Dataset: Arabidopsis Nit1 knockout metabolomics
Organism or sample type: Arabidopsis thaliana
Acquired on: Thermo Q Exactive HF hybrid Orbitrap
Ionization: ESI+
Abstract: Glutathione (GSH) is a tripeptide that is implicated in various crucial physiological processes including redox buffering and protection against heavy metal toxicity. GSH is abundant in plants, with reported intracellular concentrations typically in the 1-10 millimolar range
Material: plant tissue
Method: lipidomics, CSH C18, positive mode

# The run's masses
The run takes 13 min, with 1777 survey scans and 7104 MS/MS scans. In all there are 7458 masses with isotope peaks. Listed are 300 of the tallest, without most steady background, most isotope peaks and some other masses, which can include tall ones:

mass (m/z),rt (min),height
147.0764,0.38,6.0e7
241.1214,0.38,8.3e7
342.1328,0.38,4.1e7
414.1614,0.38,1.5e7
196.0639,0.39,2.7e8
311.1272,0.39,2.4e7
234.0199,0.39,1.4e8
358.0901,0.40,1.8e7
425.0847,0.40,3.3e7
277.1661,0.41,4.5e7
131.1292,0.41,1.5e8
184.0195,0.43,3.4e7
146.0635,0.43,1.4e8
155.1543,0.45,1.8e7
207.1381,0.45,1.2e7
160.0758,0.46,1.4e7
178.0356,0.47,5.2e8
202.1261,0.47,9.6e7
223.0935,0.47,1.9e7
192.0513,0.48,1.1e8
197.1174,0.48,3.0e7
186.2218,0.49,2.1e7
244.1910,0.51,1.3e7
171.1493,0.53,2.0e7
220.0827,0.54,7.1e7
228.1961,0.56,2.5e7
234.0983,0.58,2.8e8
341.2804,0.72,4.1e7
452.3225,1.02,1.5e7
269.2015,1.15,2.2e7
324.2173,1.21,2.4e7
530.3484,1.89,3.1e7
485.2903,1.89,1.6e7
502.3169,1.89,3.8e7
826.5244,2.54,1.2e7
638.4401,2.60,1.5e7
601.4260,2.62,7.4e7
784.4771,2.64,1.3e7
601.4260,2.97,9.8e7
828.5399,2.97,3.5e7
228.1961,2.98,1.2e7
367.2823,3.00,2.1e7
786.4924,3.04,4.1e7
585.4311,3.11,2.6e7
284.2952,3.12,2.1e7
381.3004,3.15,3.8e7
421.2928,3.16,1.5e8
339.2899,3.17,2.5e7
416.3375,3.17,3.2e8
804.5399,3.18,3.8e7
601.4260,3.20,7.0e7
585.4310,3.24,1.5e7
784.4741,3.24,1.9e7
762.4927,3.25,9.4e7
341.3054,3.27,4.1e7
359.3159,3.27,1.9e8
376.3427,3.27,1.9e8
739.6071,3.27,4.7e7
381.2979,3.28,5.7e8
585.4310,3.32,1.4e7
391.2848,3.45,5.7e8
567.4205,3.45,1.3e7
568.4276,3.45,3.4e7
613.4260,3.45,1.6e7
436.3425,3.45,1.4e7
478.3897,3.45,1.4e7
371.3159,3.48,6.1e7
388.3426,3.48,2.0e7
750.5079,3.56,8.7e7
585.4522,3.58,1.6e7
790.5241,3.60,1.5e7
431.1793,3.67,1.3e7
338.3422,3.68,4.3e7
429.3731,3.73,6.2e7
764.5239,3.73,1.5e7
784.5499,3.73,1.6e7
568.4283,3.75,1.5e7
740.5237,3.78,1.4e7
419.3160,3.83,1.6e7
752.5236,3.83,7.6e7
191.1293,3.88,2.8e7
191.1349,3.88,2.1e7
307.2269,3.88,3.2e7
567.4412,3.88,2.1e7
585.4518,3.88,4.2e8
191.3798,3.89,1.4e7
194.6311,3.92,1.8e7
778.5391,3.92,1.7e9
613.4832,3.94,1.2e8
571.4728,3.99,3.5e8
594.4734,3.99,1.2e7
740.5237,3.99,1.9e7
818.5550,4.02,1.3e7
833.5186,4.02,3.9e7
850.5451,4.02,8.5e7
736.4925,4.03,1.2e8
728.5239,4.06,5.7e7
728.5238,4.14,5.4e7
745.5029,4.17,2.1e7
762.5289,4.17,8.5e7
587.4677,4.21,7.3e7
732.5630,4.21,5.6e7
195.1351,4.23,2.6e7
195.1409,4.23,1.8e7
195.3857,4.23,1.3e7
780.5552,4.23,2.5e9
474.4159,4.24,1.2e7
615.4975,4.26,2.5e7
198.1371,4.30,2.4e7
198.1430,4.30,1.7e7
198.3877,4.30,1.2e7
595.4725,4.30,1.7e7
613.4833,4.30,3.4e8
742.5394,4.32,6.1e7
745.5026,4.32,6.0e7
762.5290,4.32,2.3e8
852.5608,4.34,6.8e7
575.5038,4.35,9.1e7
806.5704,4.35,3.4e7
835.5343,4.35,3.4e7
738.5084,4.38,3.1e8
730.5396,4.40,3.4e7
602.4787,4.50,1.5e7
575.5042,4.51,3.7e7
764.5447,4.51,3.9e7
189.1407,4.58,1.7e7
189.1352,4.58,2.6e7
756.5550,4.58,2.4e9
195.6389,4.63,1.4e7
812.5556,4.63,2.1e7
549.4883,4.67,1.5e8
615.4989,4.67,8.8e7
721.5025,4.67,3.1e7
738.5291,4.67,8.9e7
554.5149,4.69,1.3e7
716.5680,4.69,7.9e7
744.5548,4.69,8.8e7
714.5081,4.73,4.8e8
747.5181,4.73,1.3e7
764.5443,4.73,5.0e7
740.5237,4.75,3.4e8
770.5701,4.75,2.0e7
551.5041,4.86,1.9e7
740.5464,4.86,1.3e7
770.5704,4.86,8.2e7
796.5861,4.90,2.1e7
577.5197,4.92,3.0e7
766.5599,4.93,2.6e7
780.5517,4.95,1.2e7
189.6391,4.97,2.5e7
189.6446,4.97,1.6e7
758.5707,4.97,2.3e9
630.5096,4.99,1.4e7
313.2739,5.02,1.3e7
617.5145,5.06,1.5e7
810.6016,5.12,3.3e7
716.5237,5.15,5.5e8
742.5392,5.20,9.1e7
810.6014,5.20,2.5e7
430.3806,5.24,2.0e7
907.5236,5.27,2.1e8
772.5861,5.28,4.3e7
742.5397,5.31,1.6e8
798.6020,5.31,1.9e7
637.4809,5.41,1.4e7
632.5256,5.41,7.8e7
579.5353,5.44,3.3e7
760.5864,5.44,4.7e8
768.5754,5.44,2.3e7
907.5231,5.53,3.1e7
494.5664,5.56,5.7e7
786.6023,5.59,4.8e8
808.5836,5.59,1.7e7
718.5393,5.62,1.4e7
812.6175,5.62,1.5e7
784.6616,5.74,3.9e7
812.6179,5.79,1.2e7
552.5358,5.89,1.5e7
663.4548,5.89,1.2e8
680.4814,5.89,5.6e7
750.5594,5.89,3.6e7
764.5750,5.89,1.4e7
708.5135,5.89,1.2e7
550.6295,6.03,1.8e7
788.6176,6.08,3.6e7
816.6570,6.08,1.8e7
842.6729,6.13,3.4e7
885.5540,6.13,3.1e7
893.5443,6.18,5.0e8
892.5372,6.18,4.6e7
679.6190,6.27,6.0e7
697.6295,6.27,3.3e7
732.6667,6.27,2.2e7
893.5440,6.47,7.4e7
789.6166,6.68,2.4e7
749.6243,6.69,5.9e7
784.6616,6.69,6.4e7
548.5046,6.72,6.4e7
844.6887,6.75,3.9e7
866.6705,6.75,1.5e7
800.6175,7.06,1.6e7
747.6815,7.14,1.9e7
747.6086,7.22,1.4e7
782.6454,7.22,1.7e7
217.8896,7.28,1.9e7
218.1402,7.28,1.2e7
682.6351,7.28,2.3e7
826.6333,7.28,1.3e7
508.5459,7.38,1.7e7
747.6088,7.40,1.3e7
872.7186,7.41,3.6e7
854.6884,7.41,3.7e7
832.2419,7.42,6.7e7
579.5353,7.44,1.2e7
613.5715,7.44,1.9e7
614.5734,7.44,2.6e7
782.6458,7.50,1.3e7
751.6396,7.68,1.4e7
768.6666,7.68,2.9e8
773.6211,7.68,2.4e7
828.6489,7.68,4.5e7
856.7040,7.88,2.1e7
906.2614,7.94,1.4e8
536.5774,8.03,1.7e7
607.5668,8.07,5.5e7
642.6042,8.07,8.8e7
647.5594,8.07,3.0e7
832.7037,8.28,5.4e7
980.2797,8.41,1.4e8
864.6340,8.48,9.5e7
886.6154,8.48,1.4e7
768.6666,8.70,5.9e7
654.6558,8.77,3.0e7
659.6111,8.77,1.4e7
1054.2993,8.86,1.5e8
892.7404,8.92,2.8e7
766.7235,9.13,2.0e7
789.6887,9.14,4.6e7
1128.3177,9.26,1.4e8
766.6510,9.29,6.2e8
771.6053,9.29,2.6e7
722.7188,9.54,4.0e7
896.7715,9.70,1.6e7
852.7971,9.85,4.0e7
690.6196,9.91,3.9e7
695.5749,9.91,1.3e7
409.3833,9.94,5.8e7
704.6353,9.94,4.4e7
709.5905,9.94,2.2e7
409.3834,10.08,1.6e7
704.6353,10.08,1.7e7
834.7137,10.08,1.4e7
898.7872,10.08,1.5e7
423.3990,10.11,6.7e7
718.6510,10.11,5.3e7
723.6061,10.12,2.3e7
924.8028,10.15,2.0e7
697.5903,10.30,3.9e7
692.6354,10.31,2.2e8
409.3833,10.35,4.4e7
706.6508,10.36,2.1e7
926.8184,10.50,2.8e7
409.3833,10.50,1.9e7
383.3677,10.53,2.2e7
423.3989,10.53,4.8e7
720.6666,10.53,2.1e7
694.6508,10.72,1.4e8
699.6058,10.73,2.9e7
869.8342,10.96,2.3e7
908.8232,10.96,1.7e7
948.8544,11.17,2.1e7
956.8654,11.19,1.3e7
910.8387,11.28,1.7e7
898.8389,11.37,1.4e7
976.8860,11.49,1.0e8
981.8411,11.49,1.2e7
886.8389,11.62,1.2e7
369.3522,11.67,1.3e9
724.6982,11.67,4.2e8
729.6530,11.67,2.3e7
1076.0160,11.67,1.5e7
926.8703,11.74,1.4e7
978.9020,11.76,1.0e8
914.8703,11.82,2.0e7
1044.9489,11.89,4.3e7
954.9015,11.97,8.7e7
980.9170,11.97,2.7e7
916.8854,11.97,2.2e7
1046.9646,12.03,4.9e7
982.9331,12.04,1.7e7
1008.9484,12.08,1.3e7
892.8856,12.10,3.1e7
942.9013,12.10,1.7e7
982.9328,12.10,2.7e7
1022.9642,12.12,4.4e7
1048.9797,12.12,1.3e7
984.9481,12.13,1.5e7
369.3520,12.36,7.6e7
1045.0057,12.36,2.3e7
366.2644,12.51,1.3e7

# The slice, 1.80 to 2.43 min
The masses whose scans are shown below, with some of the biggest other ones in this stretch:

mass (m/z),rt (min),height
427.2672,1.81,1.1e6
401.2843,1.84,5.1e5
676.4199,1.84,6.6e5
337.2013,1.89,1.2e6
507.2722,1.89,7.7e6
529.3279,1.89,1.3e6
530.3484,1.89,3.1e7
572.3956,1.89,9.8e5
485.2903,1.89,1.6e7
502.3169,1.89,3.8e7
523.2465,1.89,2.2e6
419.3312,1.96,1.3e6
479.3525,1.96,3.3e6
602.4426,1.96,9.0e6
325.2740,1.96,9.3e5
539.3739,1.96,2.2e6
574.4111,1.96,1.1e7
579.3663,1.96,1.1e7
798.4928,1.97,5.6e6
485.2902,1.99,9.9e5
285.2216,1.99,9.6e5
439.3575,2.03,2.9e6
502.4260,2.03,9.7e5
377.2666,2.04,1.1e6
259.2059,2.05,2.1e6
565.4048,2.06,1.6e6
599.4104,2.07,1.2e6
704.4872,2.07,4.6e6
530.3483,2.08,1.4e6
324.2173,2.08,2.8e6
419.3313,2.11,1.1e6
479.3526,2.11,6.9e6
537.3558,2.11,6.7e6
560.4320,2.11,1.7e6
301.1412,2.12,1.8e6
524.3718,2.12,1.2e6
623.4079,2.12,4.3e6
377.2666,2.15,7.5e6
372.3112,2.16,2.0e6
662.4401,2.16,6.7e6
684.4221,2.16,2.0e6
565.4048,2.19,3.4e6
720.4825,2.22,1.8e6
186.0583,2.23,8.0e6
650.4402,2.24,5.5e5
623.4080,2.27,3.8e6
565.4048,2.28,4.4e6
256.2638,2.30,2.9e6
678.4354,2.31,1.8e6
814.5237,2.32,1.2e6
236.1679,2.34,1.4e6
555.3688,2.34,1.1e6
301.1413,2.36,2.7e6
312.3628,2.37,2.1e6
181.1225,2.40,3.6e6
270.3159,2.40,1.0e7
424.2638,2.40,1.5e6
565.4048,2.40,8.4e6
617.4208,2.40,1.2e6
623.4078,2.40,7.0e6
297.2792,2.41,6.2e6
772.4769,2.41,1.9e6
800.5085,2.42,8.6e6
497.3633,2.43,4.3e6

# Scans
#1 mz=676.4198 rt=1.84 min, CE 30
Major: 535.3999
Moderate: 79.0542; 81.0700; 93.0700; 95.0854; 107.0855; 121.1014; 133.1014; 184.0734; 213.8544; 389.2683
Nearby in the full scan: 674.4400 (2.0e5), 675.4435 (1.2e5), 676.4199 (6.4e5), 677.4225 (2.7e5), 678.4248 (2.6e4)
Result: Composition C34H63NO10P+; not identified further.
Peaks:
  535.3999 = C32H55O6+
  389.2683 = C24H37O4+
  184.0734 = C5H15NO4P+
  133.1014 = C10H13+
  107.0855 = C8H11+
  95.0854 = C7H11+
  93.0700 = C7H9+
  81.0700 = C6H9+
  79.0542 = C6H7+

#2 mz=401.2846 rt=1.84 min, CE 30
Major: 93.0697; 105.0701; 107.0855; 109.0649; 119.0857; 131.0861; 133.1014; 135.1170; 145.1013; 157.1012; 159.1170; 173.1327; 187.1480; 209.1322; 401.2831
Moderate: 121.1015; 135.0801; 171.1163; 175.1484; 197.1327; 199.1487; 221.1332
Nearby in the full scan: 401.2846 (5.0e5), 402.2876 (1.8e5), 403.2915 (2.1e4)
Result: Level 4: C29H37O+.
Peaks:
  401.2831 = C29H37O+ (precursor)
  221.1332 = C17H17+
  209.1322 = C16H17+
  199.1487 = C15H19+
  197.1327 = C15H17+
  187.1480 = C14H19+
  175.1484 = C13H19+
  173.1327 = C13H17+
  171.1163 = C13H15+
  159.1170 = C12H15+
  157.1012 = C12H13+
  145.1013 = C11H13+
  135.0801 = C9H11O+
  133.1014 = C10H13+
  131.0861 = C10H11+
  119.0857 = C9H11+
  109.0649 = C7H9O+
  107.0855 = C8H11+
  105.0701 = C8H9+
  93.0697 = C7H9+

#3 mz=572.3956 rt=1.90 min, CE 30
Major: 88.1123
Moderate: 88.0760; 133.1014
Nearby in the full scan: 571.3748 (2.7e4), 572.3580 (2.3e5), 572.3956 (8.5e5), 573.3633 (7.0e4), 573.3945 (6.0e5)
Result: The ion is best explained as C34H54NO6+.
Peaks:
  133.1014 = C10H13+

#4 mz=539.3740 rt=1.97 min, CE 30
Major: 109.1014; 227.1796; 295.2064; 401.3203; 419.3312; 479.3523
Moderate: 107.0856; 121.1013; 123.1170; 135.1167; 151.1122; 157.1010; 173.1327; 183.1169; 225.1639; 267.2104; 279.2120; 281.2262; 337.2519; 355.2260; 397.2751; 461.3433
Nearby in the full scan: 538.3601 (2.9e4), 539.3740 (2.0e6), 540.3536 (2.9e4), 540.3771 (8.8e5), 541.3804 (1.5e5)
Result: Tentative composition C34H51O5+.
Peaks:
  479.3523 = C32H47O3+ loss of C2H4O2
  461.3433 = C32H45O2+ loss of C2H6O3
  419.3312 = C30H43O+
  401.3203 = C30H41+
  397.2751 = C26H37O3+
  295.2064 = C21H27O+
  281.2262 = C21H29+
  279.2120 = C21H27+
  267.2104 = C20H27+
  227.1796 = C17H23+
  225.1639 = C17H21+
  183.1169 = C14H15+
  173.1327 = C13H17+
  157.1010 = C12H13+
  151.1122 = C10H15O+
  109.1014 = C8H13+
  107.0856 = C8H11+

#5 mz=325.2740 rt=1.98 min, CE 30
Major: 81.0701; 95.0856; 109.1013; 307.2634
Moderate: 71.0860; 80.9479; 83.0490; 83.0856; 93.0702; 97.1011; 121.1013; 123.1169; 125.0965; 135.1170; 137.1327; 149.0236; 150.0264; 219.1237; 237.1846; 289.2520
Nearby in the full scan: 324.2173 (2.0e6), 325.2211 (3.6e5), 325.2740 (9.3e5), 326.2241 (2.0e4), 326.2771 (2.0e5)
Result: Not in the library, but it fragments like FA 20:3 offset by +18.0106 = +H2O. Ion formula C20H37O3+. The link is tentative.
Peaks:
  307.2634 = C20H35O2+ loss of H2O
  289.2520 = C20H33O+ loss of 2 H2O
  237.1846 = C15H25O2+ loss of C5H12O
  137.1327 = C10H17+
  125.0965 = C8H13O+
  109.1013 = C8H13+
  97.1011 = C7H13+
  95.0856 = C7H11+
  93.0702 = C7H9+
  83.0856 = C6H11+
  81.0701 = C6H9+

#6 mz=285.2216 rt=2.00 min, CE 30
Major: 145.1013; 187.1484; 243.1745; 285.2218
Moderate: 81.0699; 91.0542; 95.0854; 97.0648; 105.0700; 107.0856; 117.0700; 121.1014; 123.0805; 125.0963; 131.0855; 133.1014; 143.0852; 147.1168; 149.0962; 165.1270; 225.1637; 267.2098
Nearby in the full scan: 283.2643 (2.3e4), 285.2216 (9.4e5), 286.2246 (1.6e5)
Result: Composition C20H29O+; not identified further. Class: Prenol lipids.
Peaks:
  285.2218 = C20H29O+ (precursor)
  243.1745 = C17H23O+ loss of C3H6
  225.1637 = C17H21+ loss of C3H8O
  187.1484 = C14H19+ loss of C6H10O
  165.1270 = C11H17O+
  149.0962 = C10H13O+
  147.1168 = C11H15+
  145.1013 = C11H13+
  143.0852 = C11H11+
  133.1014 = C10H13+
  131.0855 = C10H11+
  125.0963 = C8H13O+
  123.0805 = C8H11O+
  117.0700 = C9H9+
  107.0856 = C8H11+
  105.0700 = C8H9+
  97.0648 = C6H9O+
  95.0854 = C7H11+
  91.0542 = C7H7+
  81.0699 = C6H9+

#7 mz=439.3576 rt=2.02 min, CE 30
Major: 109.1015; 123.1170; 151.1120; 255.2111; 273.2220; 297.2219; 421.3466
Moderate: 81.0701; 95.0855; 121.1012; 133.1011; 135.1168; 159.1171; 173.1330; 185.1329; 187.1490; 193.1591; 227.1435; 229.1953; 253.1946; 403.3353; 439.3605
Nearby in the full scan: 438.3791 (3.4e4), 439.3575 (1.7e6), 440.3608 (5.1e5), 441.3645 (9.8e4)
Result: Composition C30H47O2+; not identified further.
Peaks:
  439.3605 = C30H47O2+ (precursor)
  421.3466 = C30H45O+ loss of H2O
  403.3353 = C30H43+ loss of 2 H2O
  297.2219 = C21H29O+
  273.2220 = C19H29O+
  255.2111 = C19H27+
  253.1946 = C19H25+
  229.1953 = C17H25+
  227.1435 = C16H19O+
  193.1591 = C13H21O+
  187.1490 = C14H19+
  185.1329 = C14H17+
  173.1330 = C13H17+
  159.1171 = C12H15+
  151.1120 = C10H15O+
  133.1011 = C10H13+
  109.1015 = C8H13+
  95.0855 = C7H11+
  81.0701 = C6H9+

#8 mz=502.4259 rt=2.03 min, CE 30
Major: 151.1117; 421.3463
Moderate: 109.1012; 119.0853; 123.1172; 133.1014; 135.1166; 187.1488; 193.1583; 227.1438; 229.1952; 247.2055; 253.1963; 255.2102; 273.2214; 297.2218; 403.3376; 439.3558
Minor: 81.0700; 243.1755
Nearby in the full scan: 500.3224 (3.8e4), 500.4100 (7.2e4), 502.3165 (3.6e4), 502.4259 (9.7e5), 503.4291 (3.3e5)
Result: Composition C32H56NO3+; not identified further.
Peaks:
  421.3463 = C30H45O+
  403.3376 = C30H43+
  273.2214 = C19H29O+
  255.2102 = C19H27+
  253.1963 = C19H25+
  247.2055 = C17H27O+
  243.1755 = C17H23O+
  229.1952 = C17H25+
  227.1438 = C16H19O+
  193.1583 = C13H21O+
  187.1488 = C14H19+
  151.1117 = C10H15O+
  133.1014 = C10H13+
  119.0853 = C9H11+
  109.1012 = C8H13+
  81.0700 = C6H9+

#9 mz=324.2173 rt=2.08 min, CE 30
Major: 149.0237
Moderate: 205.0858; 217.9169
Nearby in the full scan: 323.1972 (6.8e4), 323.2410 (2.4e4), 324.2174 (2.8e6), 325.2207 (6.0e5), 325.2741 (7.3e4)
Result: Composition C18H30NO4+; not identified further.
Ranked candidates for C18H26O4 [M+NH4]+:
  0.10 Dipentyl phthalate, CCCCCOC(=O)c1ccccc1C(=O)OCCCCC
  0.90 something else
Peaks:
  149.0237 = C8H5O3+

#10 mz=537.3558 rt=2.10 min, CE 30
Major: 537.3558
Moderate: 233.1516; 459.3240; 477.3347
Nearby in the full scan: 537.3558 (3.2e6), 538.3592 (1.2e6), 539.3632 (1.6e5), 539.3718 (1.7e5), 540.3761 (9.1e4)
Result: Ion C32H50NaO5+, likely [M+Na]+ of C32H50O5; structure open.
Ranked candidates for C32H50O5 [M+Na]+:
  0.34 Alisol B 23-acetate, CC(=O)OC(CC(C)C1=C2CC(O)C3C4(C)CCC(=O)C(C)(C)C4CCC3(C)C2(C)CC1)C1OC1(C)C
  0.15 Integracide B, C=C(CCC(C)C1CC=C2C3=C(C(O)C(OC(C)=O)C21C)C1(C)CC(O)C(O)C(C)(C)C1CC3)C(C)C
  0.51 something else
Peaks:
  537.3558 = C32H50NaO5+ (precursor)
  477.3347 = C30H46NaO3+ loss of C2H4O2
  459.3240 = C30H44NaO2+ loss of C2H6O3
  233.1516 = C13H22NaO2+

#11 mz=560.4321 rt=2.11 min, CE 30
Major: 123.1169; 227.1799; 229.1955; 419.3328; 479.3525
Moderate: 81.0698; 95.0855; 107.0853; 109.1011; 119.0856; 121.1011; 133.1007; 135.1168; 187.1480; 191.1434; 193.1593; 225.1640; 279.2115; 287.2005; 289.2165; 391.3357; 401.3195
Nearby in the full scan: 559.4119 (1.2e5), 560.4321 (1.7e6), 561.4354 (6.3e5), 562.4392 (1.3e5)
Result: Ion C34H58NO5+, likely [M+NH4]+ of C34H54O5; structure open.
Peaks:
  479.3525 = C32H47O3+
  289.2165 = C19H29O2+
  287.2005 = C19H27O2+
  279.2115 = C21H27+
  229.1955 = C17H25+
  227.1799 = C17H23+
  225.1640 = C17H21+
  193.1593 = C13H21O+
  191.1434 = C13H19O+
  187.1480 = C14H19+
  133.1007 = C10H13+
  119.0856 = C9H11+
  109.1011 = C8H13+
  107.0853 = C8H11+
  95.0855 = C7H11+
  81.0698 = C6H9+

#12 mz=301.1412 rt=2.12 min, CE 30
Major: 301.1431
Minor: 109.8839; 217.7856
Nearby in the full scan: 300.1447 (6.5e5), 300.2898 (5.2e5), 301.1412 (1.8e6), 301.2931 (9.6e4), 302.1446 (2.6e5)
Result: Composition C16H22NaO4+; not identified further. This scan alone may not settle the call.

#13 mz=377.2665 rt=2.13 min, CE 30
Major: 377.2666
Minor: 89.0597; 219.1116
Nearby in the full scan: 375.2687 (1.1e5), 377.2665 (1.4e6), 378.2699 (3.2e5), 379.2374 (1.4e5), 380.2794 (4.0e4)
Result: Composition C21H38NaO4+; not identified further. This ion alone may not settle the call.

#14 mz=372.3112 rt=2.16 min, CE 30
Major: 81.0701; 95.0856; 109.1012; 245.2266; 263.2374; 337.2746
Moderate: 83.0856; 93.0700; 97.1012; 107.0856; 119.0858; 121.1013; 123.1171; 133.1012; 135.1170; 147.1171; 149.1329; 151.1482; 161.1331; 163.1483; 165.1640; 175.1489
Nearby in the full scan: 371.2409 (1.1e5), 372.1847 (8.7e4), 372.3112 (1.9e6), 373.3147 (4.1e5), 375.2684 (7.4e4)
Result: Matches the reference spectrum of MG 18:2: C21H38O4, ion [M+NH4]+. (monoacylglycerol).
Peaks:
  337.2746 = C21H37O3+ loss of H2O + NH3
  263.2374 = C18H31O+
  245.2266 = C18H29+
  175.1489 = C13H19+
  165.1640 = C12H21+
  163.1483 = C12H19+
  161.1331 = C12H17+
  151.1482 = C11H19+
  149.1329 = C11H17+
  147.1171 = C11H15+
  133.1012 = C10H13+
  119.0858 = C9H11+
  109.1012 = C8H13+
  107.0856 = C8H11+
  97.1012 = C7H13+
  95.0856 = C7H11+
  93.0700 = C7H9+
  83.0856 = C6H11+
  81.0701 = C6H9+

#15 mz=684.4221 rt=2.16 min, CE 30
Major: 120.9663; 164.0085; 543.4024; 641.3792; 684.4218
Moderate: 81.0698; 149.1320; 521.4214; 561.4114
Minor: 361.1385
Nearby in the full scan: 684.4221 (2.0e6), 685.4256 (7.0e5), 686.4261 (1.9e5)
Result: Tentative composition C34H64NNaO9P+.
Peaks:
  684.4218 = C34H64NNaO9P+ (precursor)
  641.3792 = C32H59NaO9P+ loss of C2H5N
  543.4024 = C32H56NaO5+
  521.4214 = C32H57O5+
  361.1385 = C14H27NaO7P+
  164.0085 = C2H8NNaO4P+
  149.1320 = C11H17+
  81.0698 = C6H9+

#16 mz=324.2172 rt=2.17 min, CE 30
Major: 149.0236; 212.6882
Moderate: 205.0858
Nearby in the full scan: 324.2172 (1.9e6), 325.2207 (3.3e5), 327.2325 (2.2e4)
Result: Ion C18H30NO4+, likely [M+NH4]+ of C18H26O4; structure open.
Ranked candidates for C18H26O4 [M+NH4]+:
  0.18 1-O-butyl 2-O-hexyl benzene-1,2-dicarboxylate, CCCCCCOC(=O)c1ccccc1C(=O)OCCCC
  0.82 something else
Peaks:
  149.0236 = C8H5O3+

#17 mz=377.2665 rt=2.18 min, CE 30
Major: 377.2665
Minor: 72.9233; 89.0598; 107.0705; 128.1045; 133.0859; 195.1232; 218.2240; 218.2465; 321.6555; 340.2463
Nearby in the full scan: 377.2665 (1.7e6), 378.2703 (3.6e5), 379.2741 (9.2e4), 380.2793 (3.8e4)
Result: Appears at about the same time as scan 14, and the two masses fit one molecule, C21H38O4, as [M+NH4]+ there and [M+Na]+ here. The ion is then C21H38NaO4+.

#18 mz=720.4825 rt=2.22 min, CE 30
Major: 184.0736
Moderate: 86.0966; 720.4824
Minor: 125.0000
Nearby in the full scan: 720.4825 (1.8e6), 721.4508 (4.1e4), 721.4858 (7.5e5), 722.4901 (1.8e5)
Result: Tentative composition C37H71NO10P+. Class: Glycerophospholipids.
Peaks:
  720.4824 = C37H71NO10P+ (precursor)
  184.0736 = C5H15NO4P+
  125.0000 = C2H6O4P+
  86.0966 = C5H12N+

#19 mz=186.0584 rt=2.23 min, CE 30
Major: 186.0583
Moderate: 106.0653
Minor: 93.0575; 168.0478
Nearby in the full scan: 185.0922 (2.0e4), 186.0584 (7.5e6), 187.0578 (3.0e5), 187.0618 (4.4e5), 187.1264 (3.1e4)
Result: Tentative composition C8H12NO2S+. The call may need more than this one scan.
Peaks:
  186.0583 = C8H12NO2S+ (precursor)
  168.0478 = C8H10NOS+ loss of H2O
  106.0653 = C7H8N+ loss of CH4O2S
  93.0575 = C6H7N+•

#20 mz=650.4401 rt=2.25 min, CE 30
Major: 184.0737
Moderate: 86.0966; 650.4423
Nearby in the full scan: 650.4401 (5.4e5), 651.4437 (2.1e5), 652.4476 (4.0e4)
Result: Tentatively the lipid PC 25:1;O (C33H65NO9P, [M]+).
Peaks:
  650.4423 = C33H65NO9P+ (precursor)
  184.0737 = C5H15NO4P+
  86.0966 = C5H12N+

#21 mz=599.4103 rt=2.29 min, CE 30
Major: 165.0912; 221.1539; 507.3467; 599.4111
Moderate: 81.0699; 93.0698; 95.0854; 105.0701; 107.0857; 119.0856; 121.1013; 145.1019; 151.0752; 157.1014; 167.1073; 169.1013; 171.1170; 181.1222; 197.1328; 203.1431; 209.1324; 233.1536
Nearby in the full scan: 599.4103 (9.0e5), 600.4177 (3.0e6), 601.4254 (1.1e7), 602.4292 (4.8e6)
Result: By mass alone: 171.1170 C13H15+, 169.1013 C13H13+, 167.1073 C10H15O2+, 165.0912 C10H13O2+, 157.1014 C12H13+, 119.0856 C9H11+, 107.0857 C8H11+, 105.0701 C8H9+, 95.0854 C7H11+, 93.0698 C7H9+, 81.0699 C6H9+. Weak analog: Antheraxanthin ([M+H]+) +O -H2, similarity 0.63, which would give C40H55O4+.

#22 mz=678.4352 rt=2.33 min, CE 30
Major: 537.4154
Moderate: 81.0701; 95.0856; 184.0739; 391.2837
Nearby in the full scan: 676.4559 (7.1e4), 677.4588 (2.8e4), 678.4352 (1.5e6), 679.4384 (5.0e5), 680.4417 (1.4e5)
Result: Tentative composition C34H65NO10P+.
Peaks:
  537.4154 = C32H57O6+
  391.2837 = C24H39O4+
  184.0739 = C5H15NO4P+
  95.0856 = C7H11+
  81.0701 = C6H9+

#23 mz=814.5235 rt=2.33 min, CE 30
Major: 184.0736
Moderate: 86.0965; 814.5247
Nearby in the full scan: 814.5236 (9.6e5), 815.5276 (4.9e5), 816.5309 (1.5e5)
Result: Tentative composition C43H77NO11P+. Class: Glycerophospholipids.
Peaks:
  814.5247 = C43H77NO11P+ (precursor)
  184.0736 = C5H15NO4P+
  86.0965 = C5H12N+

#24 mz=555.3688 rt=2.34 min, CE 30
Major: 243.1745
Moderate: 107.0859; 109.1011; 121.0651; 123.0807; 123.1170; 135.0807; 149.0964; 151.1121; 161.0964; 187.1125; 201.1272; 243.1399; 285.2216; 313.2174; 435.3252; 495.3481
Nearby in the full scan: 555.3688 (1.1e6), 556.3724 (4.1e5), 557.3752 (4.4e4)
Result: Ion C34H51O6+, likely [M+H]+ of C34H50O6; structure open.
Peaks:
  495.3481 = C32H47O4+ loss of C2H4O2
  435.3252 = C30H43O2+
  313.2174 = C21H29O2+
  285.2216 = C20H29O+
  243.1745 = C17H23O+
  201.1272 = C14H17O+
  187.1125 = C13H15O+
  161.0964 = C11H13O+
  151.1121 = C10H15O+
  149.0964 = C10H13O+
  135.0807 = C9H11O+
  123.0807 = C8H11O+
  121.0651 = C8H9O+
  109.1011 = C8H13+
  107.0859 = C8H11+

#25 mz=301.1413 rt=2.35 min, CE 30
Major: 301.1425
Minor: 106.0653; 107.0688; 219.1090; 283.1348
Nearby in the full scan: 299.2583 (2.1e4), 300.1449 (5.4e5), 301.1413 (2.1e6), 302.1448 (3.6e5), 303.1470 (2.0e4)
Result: Composition C16H22NaO4+; not identified further. This ion alone may not settle the call.

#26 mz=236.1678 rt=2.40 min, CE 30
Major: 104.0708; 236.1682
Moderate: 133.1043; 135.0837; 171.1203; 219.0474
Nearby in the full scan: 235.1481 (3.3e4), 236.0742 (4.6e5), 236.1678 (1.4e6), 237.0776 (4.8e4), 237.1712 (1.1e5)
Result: Ranked ion formulas (unconfirmed): C11H26NO2S+, score 0.62. Assuming C11H26NO2S+: fragment formulas: 171.1203 C10H19S+, 135.0837 C6H15OS+, 133.1043 C7H17S+, 104.0708 C4H10NO2+.

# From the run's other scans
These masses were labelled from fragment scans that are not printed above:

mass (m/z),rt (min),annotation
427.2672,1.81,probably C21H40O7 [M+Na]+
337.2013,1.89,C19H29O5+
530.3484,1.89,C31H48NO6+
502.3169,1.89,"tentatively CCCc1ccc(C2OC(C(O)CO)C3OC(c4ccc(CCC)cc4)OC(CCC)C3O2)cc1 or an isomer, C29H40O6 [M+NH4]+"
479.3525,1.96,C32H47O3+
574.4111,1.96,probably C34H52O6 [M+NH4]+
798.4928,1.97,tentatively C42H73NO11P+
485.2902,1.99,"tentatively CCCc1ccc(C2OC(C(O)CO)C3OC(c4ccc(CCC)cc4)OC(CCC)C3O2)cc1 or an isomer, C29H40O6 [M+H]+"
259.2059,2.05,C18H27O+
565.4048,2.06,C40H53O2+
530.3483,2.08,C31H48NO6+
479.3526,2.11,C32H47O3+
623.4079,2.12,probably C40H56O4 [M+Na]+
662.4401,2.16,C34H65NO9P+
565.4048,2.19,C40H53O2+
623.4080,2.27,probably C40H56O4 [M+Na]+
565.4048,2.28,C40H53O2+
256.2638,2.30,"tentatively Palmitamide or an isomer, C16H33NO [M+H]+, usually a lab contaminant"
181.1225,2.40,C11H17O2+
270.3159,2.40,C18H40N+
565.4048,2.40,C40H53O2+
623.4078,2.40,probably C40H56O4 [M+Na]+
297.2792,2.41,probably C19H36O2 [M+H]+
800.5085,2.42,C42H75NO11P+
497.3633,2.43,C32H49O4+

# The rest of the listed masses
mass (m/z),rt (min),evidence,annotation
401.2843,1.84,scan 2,C29H37O+
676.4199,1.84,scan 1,C34H63NO10P+
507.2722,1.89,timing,probably [M+Na]+ of the molecule that gives 502.3169 (C29H40O6)
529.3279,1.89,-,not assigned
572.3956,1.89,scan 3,C34H54NO6+
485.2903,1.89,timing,probably [M+H]+ of the molecule that gives 502.3169 (C29H40O6)
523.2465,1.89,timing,probably [M+K]+ of the molecule that gives 502.3169 (C29H40O6)
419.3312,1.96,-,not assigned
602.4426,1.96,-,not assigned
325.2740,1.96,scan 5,C20H37O3+
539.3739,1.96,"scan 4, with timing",probably [M+H-H2O]+ of the molecule that gives 574.4111 (C34H52O6)
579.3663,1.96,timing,probably [M+Na]+ of the molecule that gives 574.4111 (C34H52O6)
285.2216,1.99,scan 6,C20H29O+
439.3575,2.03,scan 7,C30H47O2+
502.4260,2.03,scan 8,C32H56NO3+
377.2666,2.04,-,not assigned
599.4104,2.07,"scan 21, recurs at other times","not assigned (perhaps background, or a peak's tail)"
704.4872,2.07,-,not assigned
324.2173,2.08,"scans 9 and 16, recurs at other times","probably C18H26O4 [M+NH4]+ (perhaps background, or a peak's tail)"
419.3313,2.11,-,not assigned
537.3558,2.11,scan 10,probably C32H50O5 [M+Na]+
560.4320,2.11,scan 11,probably C34H54O5 [M+NH4]+
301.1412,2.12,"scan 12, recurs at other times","probably C16H22NaO4+ (perhaps background, or a peak's tail)"
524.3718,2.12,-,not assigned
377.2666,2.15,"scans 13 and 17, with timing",probably [M+Na]+ of the molecule that gives 372.3112 (putatively MG 18:2)
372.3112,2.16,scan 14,"putatively MG 18:2, C21H38O4 [M+NH4]+"
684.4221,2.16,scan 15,tentatively C34H64NNaO9P+
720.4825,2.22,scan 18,tentatively C37H71NO10P+
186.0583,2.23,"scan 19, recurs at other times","tentatively C8H12NO2S+ (perhaps background, or a peak's tail)"
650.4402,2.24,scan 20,"tentatively PC 25:1;O, C33H65NO9P [M]+"
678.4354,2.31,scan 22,tentatively C34H65NO10P+
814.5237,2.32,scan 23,tentatively C43H77NO11P+
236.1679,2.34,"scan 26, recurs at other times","not assigned (perhaps background, or a peak's tail)"
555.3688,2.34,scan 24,probably C34H50O6 [M+H]+
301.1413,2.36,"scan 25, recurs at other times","probably C16H22NaO4+ (perhaps background, or a peak's tail)"
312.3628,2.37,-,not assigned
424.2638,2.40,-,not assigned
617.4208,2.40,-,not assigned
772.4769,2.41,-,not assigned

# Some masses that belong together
- At 1.89 min, 4 masses probably come from one molecule, tentatively CCCc1ccc(C2OC(C(O)CO)C3OC(c4ccc(CCC)cc4)OC(CCC)C3O2)cc1 or an isomer (C29H40O6): 502.3169 [M+NH4]+, 485.2903 [M+H]+, 507.2722 [M+Na]+ and 523.2465 [M+K]+.
- At 1.96 min, 3 masses probably come from one molecule, C34H52O6: 574.4111 [M+NH4]+, 579.3663 [M+Na]+ and 539.3739 [M+H-H2O]+.
- At 2.16 min, 2 masses probably come from one molecule, putatively MG 18:2 (C21H38O4): 372.3112 [M+NH4]+ and 377.2666 [M+Na]+.